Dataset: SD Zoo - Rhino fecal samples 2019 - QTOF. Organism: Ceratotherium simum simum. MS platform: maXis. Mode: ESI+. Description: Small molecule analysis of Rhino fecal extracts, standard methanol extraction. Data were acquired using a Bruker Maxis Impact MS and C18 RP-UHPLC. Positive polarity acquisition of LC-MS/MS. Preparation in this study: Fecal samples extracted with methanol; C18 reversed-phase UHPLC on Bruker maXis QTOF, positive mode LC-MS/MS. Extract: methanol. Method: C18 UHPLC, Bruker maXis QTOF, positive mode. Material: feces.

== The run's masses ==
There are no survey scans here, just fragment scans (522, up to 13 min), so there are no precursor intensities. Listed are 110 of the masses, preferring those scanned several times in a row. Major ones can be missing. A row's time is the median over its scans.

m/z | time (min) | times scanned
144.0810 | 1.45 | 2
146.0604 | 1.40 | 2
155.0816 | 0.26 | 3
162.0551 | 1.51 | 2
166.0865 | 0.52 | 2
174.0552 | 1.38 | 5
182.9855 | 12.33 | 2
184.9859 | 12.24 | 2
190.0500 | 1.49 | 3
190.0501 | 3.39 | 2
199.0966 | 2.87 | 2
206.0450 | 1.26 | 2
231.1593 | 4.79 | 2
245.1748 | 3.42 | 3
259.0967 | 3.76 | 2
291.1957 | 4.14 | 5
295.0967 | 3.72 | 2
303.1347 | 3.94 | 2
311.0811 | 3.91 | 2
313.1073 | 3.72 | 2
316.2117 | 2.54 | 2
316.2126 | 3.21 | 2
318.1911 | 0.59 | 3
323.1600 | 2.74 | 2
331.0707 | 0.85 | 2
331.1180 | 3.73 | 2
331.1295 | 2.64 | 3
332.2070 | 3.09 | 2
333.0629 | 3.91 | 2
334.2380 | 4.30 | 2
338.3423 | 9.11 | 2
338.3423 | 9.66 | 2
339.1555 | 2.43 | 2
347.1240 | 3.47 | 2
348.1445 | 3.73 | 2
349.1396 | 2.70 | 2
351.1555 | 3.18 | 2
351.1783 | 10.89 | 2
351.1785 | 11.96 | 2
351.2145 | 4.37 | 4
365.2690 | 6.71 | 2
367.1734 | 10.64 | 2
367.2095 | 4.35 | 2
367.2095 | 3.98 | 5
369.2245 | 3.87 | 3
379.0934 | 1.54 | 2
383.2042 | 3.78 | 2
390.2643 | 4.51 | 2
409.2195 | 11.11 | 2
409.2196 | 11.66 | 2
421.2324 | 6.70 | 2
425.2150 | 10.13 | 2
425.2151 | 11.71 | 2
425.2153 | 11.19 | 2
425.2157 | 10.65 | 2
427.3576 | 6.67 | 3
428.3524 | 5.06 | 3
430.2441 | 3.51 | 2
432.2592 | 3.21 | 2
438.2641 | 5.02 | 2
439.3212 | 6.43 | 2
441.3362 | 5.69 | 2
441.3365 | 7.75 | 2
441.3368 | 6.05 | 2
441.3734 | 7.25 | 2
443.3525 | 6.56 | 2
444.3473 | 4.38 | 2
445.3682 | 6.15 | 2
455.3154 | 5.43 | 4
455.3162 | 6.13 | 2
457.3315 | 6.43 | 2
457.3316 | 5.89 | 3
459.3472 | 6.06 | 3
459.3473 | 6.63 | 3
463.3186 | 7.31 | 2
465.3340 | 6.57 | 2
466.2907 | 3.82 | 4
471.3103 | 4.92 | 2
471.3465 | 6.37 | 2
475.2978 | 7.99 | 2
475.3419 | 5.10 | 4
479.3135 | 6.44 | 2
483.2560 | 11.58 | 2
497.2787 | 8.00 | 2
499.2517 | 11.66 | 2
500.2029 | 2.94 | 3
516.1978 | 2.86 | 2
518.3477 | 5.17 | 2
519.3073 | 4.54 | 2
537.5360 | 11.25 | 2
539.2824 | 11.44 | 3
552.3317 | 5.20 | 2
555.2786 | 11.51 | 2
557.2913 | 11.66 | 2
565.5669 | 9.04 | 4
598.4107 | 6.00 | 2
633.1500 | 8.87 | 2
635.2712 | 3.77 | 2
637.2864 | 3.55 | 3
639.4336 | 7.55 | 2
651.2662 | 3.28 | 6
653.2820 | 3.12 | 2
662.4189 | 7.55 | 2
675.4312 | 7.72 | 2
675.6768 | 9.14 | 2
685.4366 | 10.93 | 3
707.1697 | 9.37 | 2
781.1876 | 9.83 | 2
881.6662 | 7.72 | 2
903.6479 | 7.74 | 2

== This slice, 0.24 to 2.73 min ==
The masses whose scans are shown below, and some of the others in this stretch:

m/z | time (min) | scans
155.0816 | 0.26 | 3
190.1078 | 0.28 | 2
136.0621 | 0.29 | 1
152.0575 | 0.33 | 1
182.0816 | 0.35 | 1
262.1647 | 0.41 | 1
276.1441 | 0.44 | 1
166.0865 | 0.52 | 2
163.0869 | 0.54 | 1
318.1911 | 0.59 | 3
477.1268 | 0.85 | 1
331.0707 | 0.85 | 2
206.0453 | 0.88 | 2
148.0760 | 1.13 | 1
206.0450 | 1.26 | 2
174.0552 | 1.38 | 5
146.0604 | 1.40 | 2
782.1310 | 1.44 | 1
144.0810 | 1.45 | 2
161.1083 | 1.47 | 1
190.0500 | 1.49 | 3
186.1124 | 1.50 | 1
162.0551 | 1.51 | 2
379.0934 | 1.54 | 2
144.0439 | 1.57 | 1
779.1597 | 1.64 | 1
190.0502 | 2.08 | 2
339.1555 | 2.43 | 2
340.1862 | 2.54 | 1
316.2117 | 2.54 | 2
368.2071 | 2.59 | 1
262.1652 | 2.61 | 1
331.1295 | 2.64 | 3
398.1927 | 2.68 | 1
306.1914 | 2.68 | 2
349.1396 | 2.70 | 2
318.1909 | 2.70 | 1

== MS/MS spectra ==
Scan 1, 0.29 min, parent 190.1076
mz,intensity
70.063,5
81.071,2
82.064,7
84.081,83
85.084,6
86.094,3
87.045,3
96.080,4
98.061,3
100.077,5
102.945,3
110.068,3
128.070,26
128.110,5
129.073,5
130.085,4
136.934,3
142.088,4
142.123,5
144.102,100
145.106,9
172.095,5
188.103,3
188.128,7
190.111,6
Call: The ion is C8H16NO4+. A better scan would help confirm this. Confidence 0.96.
Peaks:
84.081 = C5H10N+
144.102 = C7H14NO2+

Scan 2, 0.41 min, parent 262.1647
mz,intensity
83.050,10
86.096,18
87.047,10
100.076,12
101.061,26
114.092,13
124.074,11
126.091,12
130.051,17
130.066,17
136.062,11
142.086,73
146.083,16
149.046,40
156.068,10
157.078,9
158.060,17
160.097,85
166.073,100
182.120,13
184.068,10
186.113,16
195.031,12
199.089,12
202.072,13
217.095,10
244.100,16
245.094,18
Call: Small ions: 166.073 C6H8N5O+, 160.097 C7H14NO3+, 149.046 C6H5N4O+, 142.086 C7H12NO2+, 136.062 C5H6N5+, 130.066 C9H8N+, 114.092 C6H12NO+, 100.076 C5H10NO+, 86.096 C5H12N+, 83.050 C5H7O+. Commonly read as 130.066 (indole methylene), 86.096 (leucine or isoleucine immonium), though other structures fit. Formula: undetermined. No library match.

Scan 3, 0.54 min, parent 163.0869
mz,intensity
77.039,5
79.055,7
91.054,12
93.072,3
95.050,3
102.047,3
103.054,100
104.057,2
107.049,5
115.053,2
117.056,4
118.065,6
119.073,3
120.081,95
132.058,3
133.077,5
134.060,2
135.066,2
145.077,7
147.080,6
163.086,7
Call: Likely Aminorex, NC1=NCC(c2ccccc2)O1 (C9H10N2O, [M+H]+). Confidence 0.72.
Peaks:
77.039 = C6H5+ phenyl
79.055 = C6H7+ from *c1ccccc1
91.054 = C7H7+ benzyl/tropylium
103.054 = C8H7+
107.049 = C7H7O+
118.065 = C8H8N+
120.081 = C8H10N+
145.077 = C9H9N2+
163.086 = precursor
Possible structures for C9H10N2O [M+H]+ (probability):
Aminorex, NC1=NCC(c2ccccc2)O1 (72%)
4-phenyl-4,5-dihydro-1,3-oxazol-2-amine, NC1=NC(c2ccccc2)CO1 (4%)
something else (24%)

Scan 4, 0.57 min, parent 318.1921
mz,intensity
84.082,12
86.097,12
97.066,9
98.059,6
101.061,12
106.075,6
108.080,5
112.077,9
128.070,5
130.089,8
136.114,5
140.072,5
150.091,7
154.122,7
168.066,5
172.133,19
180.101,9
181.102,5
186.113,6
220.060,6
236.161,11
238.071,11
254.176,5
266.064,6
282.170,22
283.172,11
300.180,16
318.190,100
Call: Precursor loses 2 H2O to 282.170, CH2O2 + H2O to 254.176, C6H10O4 to 172.133. Small ions: 86.097 C5H12N+. Commonly read as 86.097 (leucine or isoleucine immonium), though other structures fit. Formula: undetermined. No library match.

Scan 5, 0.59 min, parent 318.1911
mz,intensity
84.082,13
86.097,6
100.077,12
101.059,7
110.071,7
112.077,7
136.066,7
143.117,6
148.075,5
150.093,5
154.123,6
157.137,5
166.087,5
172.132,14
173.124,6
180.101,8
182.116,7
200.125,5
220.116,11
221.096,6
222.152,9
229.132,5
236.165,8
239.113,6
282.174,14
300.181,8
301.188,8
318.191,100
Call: Best ion formula, uncertain: C15H28NO6+. A better scan would help confirm this.

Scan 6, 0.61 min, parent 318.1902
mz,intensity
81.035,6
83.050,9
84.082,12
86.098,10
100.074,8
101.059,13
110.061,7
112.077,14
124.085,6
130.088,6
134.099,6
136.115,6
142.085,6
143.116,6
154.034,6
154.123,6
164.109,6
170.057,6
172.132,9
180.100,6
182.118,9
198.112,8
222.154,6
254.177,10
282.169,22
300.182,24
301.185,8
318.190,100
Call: Precursor loses 2 H2O to 282.169, C6H10O4 to 172.132. Small ions: 154.123 C9H16NO+, 110.061 C6H8NO+, 83.050 C5H7O+. Formula: undetermined. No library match.

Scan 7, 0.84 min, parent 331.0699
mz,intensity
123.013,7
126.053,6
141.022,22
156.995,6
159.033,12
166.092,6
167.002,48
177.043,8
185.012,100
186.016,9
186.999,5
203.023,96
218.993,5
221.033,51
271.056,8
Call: Likely metal adduct ion. Confidence 0.62.

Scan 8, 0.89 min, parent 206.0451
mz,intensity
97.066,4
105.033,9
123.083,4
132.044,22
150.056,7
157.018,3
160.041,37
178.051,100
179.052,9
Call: Likely formula C10H7NO4 ([M+H]+, ion C10H8NO4+). A better scan would help confirm this. Confidence 0.80.
Peaks:
105.033 = C7H5O+
132.044 = C8H6NO+
150.056 = C8H8NO2+
160.041 = C9H6NO2+
178.051 = C9H8NO3+
Possible structures for C10H7NO4 [M+H]+ (probability):
xanthurenic acid, O=C(O)c1cc(O)c2cccc(O)c2n1 (35%)
something else (65%)

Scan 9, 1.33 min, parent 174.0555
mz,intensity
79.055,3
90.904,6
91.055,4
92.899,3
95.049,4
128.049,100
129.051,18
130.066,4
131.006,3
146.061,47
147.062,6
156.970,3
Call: Tentatively 2-quinolinecarboxylic acid, O=C(O)c1ccc2ccccc2n1 (C10H7NO2, [M+H]+). Confidence 0.64.
Peaks:
91.055 = C7H7+
128.049 = C9H6N+
130.066 = C9H8N+
146.061 = C9H8NO+
Possible structures for C10H7NO2 [M+H]+ (probability):
2-quinolinecarboxylic acid, O=C(O)c1ccc2ccccc2n1 (64%)
something else (36%)

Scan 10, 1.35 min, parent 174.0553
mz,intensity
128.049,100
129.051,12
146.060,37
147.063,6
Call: Tentatively 2-quinolinecarboxylic acid, O=C(O)c1ccc2ccccc2n1 (C10H7NO2, [M+H]+). Confidence 0.64.
Peaks:
128.049 = C9H6N+
146.060 = C9H8NO+
Possible structures for C10H7NO2 [M+H]+ (probability):
2-quinolinecarboxylic acid, O=C(O)c1ccc2ccccc2n1 (64%)
something else (36%)

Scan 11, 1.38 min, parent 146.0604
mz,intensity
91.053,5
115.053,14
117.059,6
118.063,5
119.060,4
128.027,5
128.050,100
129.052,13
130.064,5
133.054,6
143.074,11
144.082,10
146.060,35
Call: The ion is C9H8NO+. A better scan would help confirm this. Confidence 0.98.
Peaks:
128.050 = C9H6N+
146.060 = precursor

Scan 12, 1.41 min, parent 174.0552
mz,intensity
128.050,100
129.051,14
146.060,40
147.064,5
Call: Tentatively 2-quinolinecarboxylic acid, O=C(O)c1ccc2ccccc2n1 (C10H7NO2, [M+H]+). Confidence 0.64.
Peaks:
128.050 = C9H6N+
146.060 = C9H8NO+
Possible structures for C10H7NO2 [M+H]+ (probability):
2-quinolinecarboxylic acid, O=C(O)c1ccc2ccccc2n1 (64%)
something else (36%)

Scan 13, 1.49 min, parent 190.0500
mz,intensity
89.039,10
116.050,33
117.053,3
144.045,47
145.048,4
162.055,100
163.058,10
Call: Neutral formula C10H7NO3 ([M+H]+); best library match Kynurenic acid, SMILES O=C(O)c1cc(O)c2ccccc2n1. The spectrum does not separate it from 1-oxo-1,2-dihydroisoquinoline-3-carboxylic acid (O=C(O)c1cc2ccccc2c(=O)[nH]1).
Peaks:
89.039 = C7H5+
116.050 = C8H6N+
144.045 = C9H6NO+
162.055 = C9H8NO2+

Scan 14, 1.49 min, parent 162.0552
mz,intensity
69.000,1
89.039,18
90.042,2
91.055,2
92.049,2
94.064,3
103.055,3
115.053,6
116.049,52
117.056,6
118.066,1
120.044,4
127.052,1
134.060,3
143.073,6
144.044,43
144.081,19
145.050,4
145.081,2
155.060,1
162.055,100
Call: Likely formula C9H7NO2 ([M+H]+, ion C9H8NO2+). Confidence 0.93. Likely class: Quinolines and derivatives. A better scan would help confirm this.
Peaks:
89.039 = C7H5+
103.055 = C8H7+
116.049 = C8H6N+
120.044 = C7H6NO+
134.060 = C8H8NO+
144.044 = C9H6NO+
162.055 = precursor

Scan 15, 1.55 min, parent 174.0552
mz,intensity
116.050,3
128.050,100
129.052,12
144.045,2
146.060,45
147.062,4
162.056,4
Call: Tentatively 2-quinolinecarboxylic acid, O=C(O)c1ccc2ccccc2n1 (C10H7NO2, [M+H]+). Confidence 0.64.
Peaks:
128.050 = C9H6N+
146.060 = C9H8NO+
Possible structures for C10H7NO2 [M+H]+ (probability):
2-quinolinecarboxylic acid, O=C(O)c1ccc2ccccc2n1 (64%)
something else (36%)

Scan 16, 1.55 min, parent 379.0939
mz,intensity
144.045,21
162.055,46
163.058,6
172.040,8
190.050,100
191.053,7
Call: Comes out with scan 13, and together they fit one molecule, C10H7NO3, as [M+H]+ there and [2M+H]+ here. Going by this scan only: The ion at 190.050 would be the monomer if this is a proton-bound dimer. Formula candidates: C18H17F2N2O3S+ 0.18. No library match.

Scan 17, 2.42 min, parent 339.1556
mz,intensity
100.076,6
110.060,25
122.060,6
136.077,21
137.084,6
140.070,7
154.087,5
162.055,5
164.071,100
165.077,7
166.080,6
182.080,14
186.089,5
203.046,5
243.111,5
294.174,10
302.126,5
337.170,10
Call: Best ion formula, uncertain: C16H23N2O6+. Confidence 0.80.
Peaks:
100.076 = C5H10NO+
110.060 = C6H8NO+
122.060 = C7H8NO+
140.070 = C7H10NO2+
154.087 = C8H12NO2+
162.055 = C9H8NO2+
164.071 = C9H10NO2+

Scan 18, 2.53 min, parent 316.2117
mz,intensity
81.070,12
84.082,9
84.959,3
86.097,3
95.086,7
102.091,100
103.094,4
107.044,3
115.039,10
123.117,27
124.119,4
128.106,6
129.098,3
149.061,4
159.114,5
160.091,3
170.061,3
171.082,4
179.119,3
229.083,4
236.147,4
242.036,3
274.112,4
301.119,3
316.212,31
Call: Likely formula C16H29NO5 ([M+H]+, ion C16H30NO5+). Confidence 0.88. Likely class: Fatty Acyls.
Peaks:
81.070 = C6H9+
95.086 = C7H11+
102.091 = C5H12NO+
115.039 = C5H7O3+
123.117 = C9H15+
171.082 = C12H11O+
316.212 = precursor
Possible structures for C16H29NO5 [M+H]+ (probability):
COC(=O)CCC(=O)OCCN1C(C)(C)CC(O)CC1(C)C (11%)
CC1(C)CC(OC(=O)CCCC(=O)O)CC(C)(C)N1CCO (in silico) (3%)
COC(=O)CCC(=O)OC1CC(C)(C)N(CCO)C(C)(C)C1 (in silico) (3%)
something else (83%)

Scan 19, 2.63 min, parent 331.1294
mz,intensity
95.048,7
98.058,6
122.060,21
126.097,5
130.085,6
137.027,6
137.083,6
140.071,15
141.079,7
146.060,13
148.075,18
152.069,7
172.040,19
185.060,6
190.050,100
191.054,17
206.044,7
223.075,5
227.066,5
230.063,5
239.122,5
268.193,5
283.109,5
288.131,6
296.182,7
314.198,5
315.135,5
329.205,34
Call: Likely formula C17H18N2O5 ([M+H]+, ion C17H19N2O5+). Confidence 0.79.
Peaks:
122.060 = C7H8NO+
140.071 = C7H10NO2+
146.060 = C9H8NO+
148.075 = C9H10NO+
172.040 = C10H6NO2+
185.060 = C12H9O2+
190.050 = C10H8NO3+
223.075 = C15H11O2+
283.109 = C16H15N2O3+
Possible structures for C17H18N2O5 [M+H]+ (probability):
CCOC(=O)C1=C(N)Oc2ccccc2C1C(C#N)C(=O)OCC (19%)
diethyl 2,4-dicyano-3-(2-hydroxyphenyl)pentanedioate, CCOC(=O)C(C#N)C(c1ccccc1O)C(C#N)C(=O)OCC (5%)
something else (76%)

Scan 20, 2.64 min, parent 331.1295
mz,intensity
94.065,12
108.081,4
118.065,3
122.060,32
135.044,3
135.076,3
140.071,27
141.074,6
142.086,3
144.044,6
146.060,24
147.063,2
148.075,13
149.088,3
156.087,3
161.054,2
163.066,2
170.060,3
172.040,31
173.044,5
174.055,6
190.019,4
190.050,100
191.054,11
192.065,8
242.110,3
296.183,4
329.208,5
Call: Best ion formula, uncertain: C17H19N2O5+. Confidence 0.51.
Peaks:
94.065 = C6H8N+
122.060 = C7H8NO+
140.071 = C7H10NO2+
144.044 = C9H6NO+
146.060 = C9H8NO+
148.075 = C9H10NO+
172.040 = C10H6NO2+
174.055 = C10H8NO2+
190.050 = C10H8NO3+
192.065 = C10H10NO3+

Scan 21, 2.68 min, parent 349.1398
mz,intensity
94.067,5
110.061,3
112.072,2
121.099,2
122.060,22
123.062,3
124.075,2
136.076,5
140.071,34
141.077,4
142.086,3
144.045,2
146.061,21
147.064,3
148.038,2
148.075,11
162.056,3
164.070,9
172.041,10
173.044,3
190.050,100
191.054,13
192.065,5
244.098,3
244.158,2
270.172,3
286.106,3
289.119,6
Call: Best ion formula, uncertain: C17H21N2O6+. Confidence 0.59.
Peaks:
122.060 = C7H8NO+
136.076 = C8H10NO+
140.071 = C7H10NO2+
146.061 = C9H8NO+
164.070 = C9H10NO2+
190.050 = C10H8NO3+
289.119 = C15H17N2O4+

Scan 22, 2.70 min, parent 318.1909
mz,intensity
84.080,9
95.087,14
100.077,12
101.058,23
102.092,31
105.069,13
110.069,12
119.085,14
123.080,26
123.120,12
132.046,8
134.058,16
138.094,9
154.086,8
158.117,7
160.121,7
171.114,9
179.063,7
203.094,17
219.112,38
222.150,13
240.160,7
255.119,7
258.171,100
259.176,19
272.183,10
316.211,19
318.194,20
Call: Precursor loses C2H4O2 to 258.171. Small ions: 123.080 C8H11O+, 102.092 C5H12NO+. Formula: undetermined. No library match.

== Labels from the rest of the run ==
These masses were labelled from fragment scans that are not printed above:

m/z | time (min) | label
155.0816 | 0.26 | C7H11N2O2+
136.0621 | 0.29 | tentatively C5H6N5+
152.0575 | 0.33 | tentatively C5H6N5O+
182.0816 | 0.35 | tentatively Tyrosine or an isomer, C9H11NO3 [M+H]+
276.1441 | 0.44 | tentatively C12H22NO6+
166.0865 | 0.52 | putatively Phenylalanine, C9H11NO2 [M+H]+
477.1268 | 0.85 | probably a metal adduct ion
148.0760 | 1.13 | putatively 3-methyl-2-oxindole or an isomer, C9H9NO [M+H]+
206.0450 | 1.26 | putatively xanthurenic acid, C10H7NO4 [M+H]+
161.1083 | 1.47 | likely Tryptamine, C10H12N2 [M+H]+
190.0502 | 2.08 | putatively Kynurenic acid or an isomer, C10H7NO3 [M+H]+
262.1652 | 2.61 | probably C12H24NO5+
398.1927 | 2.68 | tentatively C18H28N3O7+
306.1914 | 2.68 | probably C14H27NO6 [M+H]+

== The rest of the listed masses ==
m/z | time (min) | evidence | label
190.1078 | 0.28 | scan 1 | probably C8H16NO4+
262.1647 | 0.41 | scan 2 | unlabelled
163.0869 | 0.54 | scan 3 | likely Aminorex, C9H10N2O [M+H]+
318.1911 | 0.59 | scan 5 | tentatively C15H28NO6+
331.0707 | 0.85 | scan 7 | probably a metal adduct ion
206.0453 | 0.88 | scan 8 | probably C10H7NO4 [M+H]+
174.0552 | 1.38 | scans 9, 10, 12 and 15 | tentatively 2-quinolinecarboxylic acid, C10H7NO2 [M+H]+
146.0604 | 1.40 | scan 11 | probably C9H8NO+
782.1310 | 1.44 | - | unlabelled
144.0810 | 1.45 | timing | probably [M+H-NH3]+ of the molecule that gives 161.1083 (likely Tryptamine)
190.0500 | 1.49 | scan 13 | putatively Kynurenic acid or an isomer, C10H7NO3 [M+H]+
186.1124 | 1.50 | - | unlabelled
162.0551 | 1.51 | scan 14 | probably C9H7NO2 [M+H]+
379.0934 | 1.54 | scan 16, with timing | probably [2M+H]+ of the molecule that gives 190.0500 (putatively Kynurenic acid or an isomer)
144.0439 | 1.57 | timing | probably [M+H-H2O]+ of the molecule that gives 162.0551 (C9H7NO2)
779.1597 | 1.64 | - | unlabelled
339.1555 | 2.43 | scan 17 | tentatively C16H23N2O6+
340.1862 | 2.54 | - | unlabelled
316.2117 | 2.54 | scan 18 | probably C16H29NO5 [M+H]+
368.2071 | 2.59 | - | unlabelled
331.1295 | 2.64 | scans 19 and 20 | probably C17H18N2O5 [M+H]+
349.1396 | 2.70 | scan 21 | tentatively C17H21N2O6+
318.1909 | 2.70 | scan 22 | unlabelled

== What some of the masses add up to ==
- At 1.47 min, 2 masses probably come from one molecule, likely Tryptamine (C10H12N2): 161.1083 [M+H]+ and 144.0810 [M+H-NH3]+.
- At 1.49 min, 2 masses probably come from one molecule, putatively Kynurenic acid or an isomer (C10H7NO3): 190.0500 [M+H]+ and 379.0934 [2M+H]+.
- At 1.51 min, 2 masses probably come from one molecule, C9H7NO2: 162.0551 [M+H]+ and 144.0439 [M+H-H2O]+.